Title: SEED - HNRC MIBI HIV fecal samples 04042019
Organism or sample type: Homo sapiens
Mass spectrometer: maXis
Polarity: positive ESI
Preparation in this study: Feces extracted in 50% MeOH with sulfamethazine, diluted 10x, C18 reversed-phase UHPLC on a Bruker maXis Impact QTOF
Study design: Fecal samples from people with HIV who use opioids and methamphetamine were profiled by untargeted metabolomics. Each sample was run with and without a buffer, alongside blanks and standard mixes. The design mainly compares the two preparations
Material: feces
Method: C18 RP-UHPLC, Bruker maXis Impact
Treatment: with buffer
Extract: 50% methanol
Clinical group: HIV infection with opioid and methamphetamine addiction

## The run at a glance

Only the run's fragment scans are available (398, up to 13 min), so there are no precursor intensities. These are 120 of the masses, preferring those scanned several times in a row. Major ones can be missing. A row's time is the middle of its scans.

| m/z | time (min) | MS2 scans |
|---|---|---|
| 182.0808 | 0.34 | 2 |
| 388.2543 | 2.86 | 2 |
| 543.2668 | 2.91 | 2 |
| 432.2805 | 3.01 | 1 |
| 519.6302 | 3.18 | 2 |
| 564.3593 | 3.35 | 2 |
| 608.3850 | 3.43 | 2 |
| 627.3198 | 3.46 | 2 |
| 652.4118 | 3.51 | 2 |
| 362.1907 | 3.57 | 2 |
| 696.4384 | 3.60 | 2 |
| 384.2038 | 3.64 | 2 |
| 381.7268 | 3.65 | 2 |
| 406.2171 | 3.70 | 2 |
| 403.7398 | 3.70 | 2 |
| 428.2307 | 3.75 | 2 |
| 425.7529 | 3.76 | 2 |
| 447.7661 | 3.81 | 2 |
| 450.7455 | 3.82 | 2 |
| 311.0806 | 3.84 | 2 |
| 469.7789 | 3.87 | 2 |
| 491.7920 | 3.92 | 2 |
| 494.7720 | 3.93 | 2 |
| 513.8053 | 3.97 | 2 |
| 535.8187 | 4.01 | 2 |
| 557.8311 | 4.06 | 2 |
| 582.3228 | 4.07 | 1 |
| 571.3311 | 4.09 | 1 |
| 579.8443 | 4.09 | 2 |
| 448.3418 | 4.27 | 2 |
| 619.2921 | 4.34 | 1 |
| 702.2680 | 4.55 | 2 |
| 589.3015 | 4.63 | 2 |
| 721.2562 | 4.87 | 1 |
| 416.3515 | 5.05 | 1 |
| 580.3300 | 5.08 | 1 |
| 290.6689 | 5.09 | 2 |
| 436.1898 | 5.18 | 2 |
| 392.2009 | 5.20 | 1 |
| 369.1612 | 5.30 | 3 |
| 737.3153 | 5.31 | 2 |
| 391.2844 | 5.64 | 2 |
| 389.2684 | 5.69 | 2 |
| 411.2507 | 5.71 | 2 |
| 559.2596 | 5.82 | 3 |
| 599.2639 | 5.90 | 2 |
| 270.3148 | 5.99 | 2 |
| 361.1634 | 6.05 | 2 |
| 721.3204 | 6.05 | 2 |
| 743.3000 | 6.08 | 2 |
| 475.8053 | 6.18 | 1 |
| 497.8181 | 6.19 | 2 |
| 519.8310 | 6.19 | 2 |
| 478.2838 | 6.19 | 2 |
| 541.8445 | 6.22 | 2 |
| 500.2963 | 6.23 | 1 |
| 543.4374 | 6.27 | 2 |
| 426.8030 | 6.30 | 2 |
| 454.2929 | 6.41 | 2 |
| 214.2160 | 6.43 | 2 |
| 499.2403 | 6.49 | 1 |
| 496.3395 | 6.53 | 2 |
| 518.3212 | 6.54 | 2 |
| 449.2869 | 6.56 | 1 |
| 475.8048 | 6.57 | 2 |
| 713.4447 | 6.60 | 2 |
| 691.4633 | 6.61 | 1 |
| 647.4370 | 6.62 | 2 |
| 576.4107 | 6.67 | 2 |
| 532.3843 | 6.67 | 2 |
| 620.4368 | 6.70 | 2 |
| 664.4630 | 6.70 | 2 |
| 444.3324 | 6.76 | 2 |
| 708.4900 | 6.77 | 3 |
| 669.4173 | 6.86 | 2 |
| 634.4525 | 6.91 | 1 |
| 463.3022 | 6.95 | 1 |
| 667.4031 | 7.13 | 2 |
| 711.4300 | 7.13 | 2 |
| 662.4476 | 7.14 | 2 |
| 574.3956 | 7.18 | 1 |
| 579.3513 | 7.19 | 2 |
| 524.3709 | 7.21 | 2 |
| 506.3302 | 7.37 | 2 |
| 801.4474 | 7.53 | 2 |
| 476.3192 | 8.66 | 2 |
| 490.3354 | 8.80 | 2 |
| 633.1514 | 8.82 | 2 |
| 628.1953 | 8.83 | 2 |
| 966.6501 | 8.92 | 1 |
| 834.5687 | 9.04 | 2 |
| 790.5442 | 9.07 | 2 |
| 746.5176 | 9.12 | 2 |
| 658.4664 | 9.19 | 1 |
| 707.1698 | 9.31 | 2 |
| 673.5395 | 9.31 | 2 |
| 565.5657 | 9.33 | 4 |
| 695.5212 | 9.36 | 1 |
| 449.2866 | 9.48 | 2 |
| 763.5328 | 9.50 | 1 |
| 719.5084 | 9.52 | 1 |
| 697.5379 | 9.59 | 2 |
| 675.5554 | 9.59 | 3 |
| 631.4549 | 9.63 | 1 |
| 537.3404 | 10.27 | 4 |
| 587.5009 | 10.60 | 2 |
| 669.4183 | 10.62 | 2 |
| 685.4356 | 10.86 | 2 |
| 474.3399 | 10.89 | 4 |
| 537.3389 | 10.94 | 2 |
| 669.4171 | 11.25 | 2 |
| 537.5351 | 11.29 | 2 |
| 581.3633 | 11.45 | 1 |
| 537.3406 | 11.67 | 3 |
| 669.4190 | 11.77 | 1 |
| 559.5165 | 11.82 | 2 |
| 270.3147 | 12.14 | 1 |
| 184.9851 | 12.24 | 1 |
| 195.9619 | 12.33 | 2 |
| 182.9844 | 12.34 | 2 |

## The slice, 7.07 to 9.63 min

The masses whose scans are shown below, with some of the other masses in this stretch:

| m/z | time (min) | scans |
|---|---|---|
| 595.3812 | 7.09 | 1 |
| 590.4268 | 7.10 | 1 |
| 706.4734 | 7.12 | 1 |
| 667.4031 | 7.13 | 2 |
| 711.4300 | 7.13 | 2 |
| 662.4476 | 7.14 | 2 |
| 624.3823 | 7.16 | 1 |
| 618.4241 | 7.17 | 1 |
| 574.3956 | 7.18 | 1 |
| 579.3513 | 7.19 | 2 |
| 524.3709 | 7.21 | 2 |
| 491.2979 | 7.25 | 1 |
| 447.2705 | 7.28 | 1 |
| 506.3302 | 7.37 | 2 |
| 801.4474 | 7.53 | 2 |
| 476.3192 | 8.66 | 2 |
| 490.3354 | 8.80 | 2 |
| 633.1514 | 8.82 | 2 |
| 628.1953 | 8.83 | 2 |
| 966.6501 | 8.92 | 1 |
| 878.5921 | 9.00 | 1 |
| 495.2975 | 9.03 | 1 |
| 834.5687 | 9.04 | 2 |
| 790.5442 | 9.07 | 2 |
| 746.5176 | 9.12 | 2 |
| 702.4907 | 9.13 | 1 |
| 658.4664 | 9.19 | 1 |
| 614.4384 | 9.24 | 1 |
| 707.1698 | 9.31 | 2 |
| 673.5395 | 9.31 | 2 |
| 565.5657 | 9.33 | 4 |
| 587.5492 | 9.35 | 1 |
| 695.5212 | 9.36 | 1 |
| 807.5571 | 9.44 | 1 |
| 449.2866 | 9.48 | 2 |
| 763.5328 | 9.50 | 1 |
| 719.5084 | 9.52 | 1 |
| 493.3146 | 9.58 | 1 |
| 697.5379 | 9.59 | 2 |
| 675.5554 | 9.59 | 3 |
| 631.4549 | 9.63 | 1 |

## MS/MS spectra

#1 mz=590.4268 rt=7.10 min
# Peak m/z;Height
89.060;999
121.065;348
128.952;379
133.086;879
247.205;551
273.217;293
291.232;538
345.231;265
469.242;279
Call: [M+NH4]+ of C31H56O9; best candidate, uncertain: CCCCCCCCCc1ccc(OCCOCCOCCOCCOCCOCCOCCOCCO)cc1. Confidence 0.60. Class: Phenol ethers.
Ranked candidates for C31H56O9 [M+NH4]+: CCCCCCCCCc1ccc(OCCOCCOCCOCCOCCOCCOCCOCCO)cc1 (0.60) | something else (0.40)
Annotated peaks: 291.232 C19H31O2+ | 247.205 C17H27O+ | 121.065 C8H9O+

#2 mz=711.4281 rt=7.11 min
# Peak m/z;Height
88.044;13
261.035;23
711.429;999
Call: Likely formula C36H64O12 ([M+Na]+, ion C36H64NaO12+). This ion alone may not settle the call. Confidence 0.91.

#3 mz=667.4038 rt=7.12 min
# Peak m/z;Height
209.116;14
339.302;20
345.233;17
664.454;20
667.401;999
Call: The ion is C34H60NaO11+. This ion alone may not settle the call.

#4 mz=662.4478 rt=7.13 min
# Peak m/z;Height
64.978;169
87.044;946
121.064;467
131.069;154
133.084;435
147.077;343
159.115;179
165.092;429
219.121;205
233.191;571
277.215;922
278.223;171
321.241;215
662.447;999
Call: Likely formula C34H60O11 ([M+NH4]+, ion C34H64NO11+). This scan alone may not settle the call. Confidence 0.91.
Ranked candidates for C34H60O11 [M+NH4]+: CCCCCCCCc1ccc(OCCOCCOCCOCCOCCOCCOCCOCCOCCOC(C)=O)cc1 (0.44) | CC(=O)OCCOCCOCCOCCOCCOCCOCCOCCOCCOc1ccc(C(C)(C)CC(C)(C)C)cc1 (in silico) (0.05) | something else (0.51)
Annotated peaks: 662.447 C34H64NO11+ precursor | 321.241 C20H33O3+ | 278.223 C18H30O2+• | 277.215 C18H29O2+ | 165.092 C10H13O2+ | 131.069 C6H11O3+ | 121.064 C8H9O+ | 87.044 C4H7O2+

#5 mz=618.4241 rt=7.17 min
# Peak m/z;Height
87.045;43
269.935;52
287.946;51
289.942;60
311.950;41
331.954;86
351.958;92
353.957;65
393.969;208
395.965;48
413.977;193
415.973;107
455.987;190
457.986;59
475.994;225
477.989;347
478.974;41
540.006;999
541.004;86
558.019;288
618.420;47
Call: Tentative composition C32H60NO10+. This scan alone may not settle the call. Much of the strong signal is not assigned to this ion.

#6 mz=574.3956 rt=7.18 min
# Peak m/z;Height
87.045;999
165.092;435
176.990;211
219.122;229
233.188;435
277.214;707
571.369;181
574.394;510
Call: Tentative composition C30H56NO9+.

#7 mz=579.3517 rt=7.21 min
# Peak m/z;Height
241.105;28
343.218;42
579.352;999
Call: Tentative composition C30H52NaO9+. This ion alone may not settle the call.

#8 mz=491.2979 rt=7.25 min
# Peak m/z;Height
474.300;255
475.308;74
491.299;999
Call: Tentative composition C26H44NaO7+. This scan alone may not settle the call.

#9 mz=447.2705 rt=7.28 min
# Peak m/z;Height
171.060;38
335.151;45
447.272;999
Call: The ion is C24H40NaO6+. This scan alone may not settle the call.

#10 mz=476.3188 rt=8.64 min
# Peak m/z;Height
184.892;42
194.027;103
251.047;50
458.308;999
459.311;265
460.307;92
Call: Tentative composition C28H46NO3S+. Confidence 0.53.
Annotated peaks: 458.308 C28H44NO2S+ (H2O lost) | 194.027 C9H8NO2S+

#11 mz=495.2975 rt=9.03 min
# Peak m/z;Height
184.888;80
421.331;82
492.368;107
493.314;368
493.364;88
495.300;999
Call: Tentative composition C33H39N2O2+. This scan alone may not settle the call.

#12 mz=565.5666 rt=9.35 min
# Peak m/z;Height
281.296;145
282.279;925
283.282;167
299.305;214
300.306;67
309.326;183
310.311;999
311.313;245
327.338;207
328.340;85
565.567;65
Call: [M+H]+ of C36H72N2O2; probably N-[2-(hexadecanoylamino)ethyl]octadecanamide, CCCCCCCCCCCCCCCCCC(=O)NCCNC(=O)CCCCCCCCCCCCCCC or a near isomer. Confidence 0.73.
Annotated peaks: 565.567 C36H73N2O2+ precursor | 310.311 C20H40NO+ | 309.326 C20H41N2+ | 299.305 C18H39N2O+ | 282.279 C18H36NO+ | 281.296 C18H37N2+

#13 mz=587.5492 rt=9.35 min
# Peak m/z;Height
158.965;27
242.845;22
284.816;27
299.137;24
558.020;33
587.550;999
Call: Comes out with scan 12, and together they fit one molecule, C36H72N2O2, as [M+H]+ there and [M+Na]+ here. That would make the ion C36H72N2NaO2+.

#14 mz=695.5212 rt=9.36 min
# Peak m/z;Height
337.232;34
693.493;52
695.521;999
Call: Tentative composition C42H72NaO6+. This scan alone may not settle the call.

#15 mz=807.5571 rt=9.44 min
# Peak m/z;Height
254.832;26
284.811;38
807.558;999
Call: The ion is C44H80NaO11+. This ion alone may not settle the call.

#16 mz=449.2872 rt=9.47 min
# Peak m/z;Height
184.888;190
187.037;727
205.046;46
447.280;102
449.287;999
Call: Likely formula C24H42O6 ([M+Na]+, ion C24H42NaO6+). This ion alone may not settle the call. Confidence 0.74.

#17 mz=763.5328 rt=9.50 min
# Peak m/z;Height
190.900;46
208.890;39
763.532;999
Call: The ion is C42H76NaO10+. This ion alone may not settle the call.

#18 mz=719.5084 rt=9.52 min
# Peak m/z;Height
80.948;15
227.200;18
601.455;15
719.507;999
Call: Tentatively CCCCCCCCCCCC(=O)OCCOCCOCCOCCOCCOCCOCCOc1ccc(CCCCCCCC)cc1 or a related isomer (C40H72O9, [M+Na]+). This ion alone may not settle the call. Confidence 0.62.
Annotated peaks: 719.507 C40H72NaO9+ precursor | 227.200 C14H27O2+

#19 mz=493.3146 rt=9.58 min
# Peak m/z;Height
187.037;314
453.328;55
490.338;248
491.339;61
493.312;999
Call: Tentative composition C26H46NaO7+. This ion alone may not settle the call.

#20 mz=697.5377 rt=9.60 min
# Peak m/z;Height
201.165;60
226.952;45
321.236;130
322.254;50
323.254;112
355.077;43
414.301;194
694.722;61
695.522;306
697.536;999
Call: Tentative composition C42H74NaO6+. This scan alone may not settle the call.

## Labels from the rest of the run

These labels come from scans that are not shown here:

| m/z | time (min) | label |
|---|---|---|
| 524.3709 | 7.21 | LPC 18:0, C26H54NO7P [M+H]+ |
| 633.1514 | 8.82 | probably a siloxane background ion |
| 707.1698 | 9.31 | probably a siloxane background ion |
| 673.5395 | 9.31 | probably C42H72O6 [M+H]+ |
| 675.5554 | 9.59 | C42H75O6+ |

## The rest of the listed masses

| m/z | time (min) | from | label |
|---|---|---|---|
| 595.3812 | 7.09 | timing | probably [M+Na]+ of the molecule that gives 590.4268 (tentatively CCCCCCCCCc1ccc(OCCOCCOCCOCCOCCOCCOCCOCCO)cc1), usually a lab contaminant |
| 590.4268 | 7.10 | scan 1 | tentatively CCCCCCCCCc1ccc(OCCOCCOCCOCCOCCOCCOCCOCCO)cc1, C31H56O9 [M+NH4]+, usually a lab contaminant |
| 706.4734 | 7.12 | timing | probably [M+NH4]+ of the molecule that gives 711.4300 (C36H64O12) |
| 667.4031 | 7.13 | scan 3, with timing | probably [M+Na]+ of the molecule that gives 662.4476 (C34H60O11) |
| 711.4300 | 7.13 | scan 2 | probably C36H64O12 [M+Na]+ |
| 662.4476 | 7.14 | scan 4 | probably C34H60O11 [M+NH4]+ |
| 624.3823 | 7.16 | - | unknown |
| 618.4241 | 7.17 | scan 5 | tentatively C32H60NO10+ (the spectrum may be mixed) |
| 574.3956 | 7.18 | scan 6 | tentatively C30H56NO9+ |
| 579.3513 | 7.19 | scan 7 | tentatively C30H52NaO9+ |
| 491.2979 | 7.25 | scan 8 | tentatively C26H44NaO7+ |
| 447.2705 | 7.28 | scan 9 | probably C24H40NaO6+ |
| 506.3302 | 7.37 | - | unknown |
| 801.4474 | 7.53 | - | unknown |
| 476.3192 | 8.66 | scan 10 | tentatively C28H46NO3S+ |
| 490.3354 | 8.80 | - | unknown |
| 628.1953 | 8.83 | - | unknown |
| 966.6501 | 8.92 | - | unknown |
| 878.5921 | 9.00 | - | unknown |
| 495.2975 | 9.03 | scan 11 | tentatively C33H39N2O2+ |
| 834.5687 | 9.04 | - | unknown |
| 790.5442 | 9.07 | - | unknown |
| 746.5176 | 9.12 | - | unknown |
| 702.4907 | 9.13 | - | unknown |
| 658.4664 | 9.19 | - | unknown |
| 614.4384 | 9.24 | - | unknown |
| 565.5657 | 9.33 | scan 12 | likely N-[2-(hexadecanoylamino)ethyl]octadecanamide or an isomer, C36H72N2O2 [M+H]+, usually a lab contaminant |
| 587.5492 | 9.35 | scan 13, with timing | probably [M+Na]+ of the molecule that gives 565.5657 (likely N-[2-(hexadecanoylamino)ethyl]octadecanamide or an isomer), usually a lab contaminant |
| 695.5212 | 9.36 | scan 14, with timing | probably [M+Na]+ of the molecule that gives 673.5395 (C42H72O6) |
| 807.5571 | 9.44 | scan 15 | probably C44H80NaO11+ |
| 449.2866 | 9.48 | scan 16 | probably C24H42O6 [M+Na]+ |
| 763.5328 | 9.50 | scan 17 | probably C42H76NaO10+ |
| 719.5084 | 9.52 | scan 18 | tentatively CCCCCCCCCCCC(=O)OCCOCCOCCOCCOCCOCCOCCOc1ccc(CCCCCCCC)cc1 or an isomer, C40H72O9 [M+Na]+, usually a lab contaminant |
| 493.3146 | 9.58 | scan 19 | tentatively C26H46NaO7+ |
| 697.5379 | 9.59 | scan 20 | tentatively C42H74NaO6+ |
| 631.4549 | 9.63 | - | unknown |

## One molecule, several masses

- At 7.10 min, 2 masses probably come from one molecule, tentatively CCCCCCCCCc1ccc(OCCOCCOCCOCCOCCOCCOCCOCCO)cc1 (C31H56O9), usually a lab contaminant: 590.4268 [M+NH4]+ and 595.3812 [M+Na]+.
- At 7.13 min, 2 masses probably come from one molecule, C36H64O12: 711.4300 [M+Na]+ and 706.4734 [M+NH4]+.
- At 7.14 min, 2 masses probably come from one molecule, C34H60O11: 662.4476 [M+NH4]+ and 667.4031 [M+Na]+.
- At 9.31 min, 2 masses probably come from one molecule, C42H72O6: 673.5395 [M+H]+ and 695.5212 [M+Na]+.
- At 9.33 min, 2 masses probably come from one molecule, likely N-[2-(hexadecanoylamino)ethyl]octadecanamide or an isomer (C36H72N2O2), usually a lab contaminant: 565.5657 [M+H]+ and 587.5492 [M+Na]+.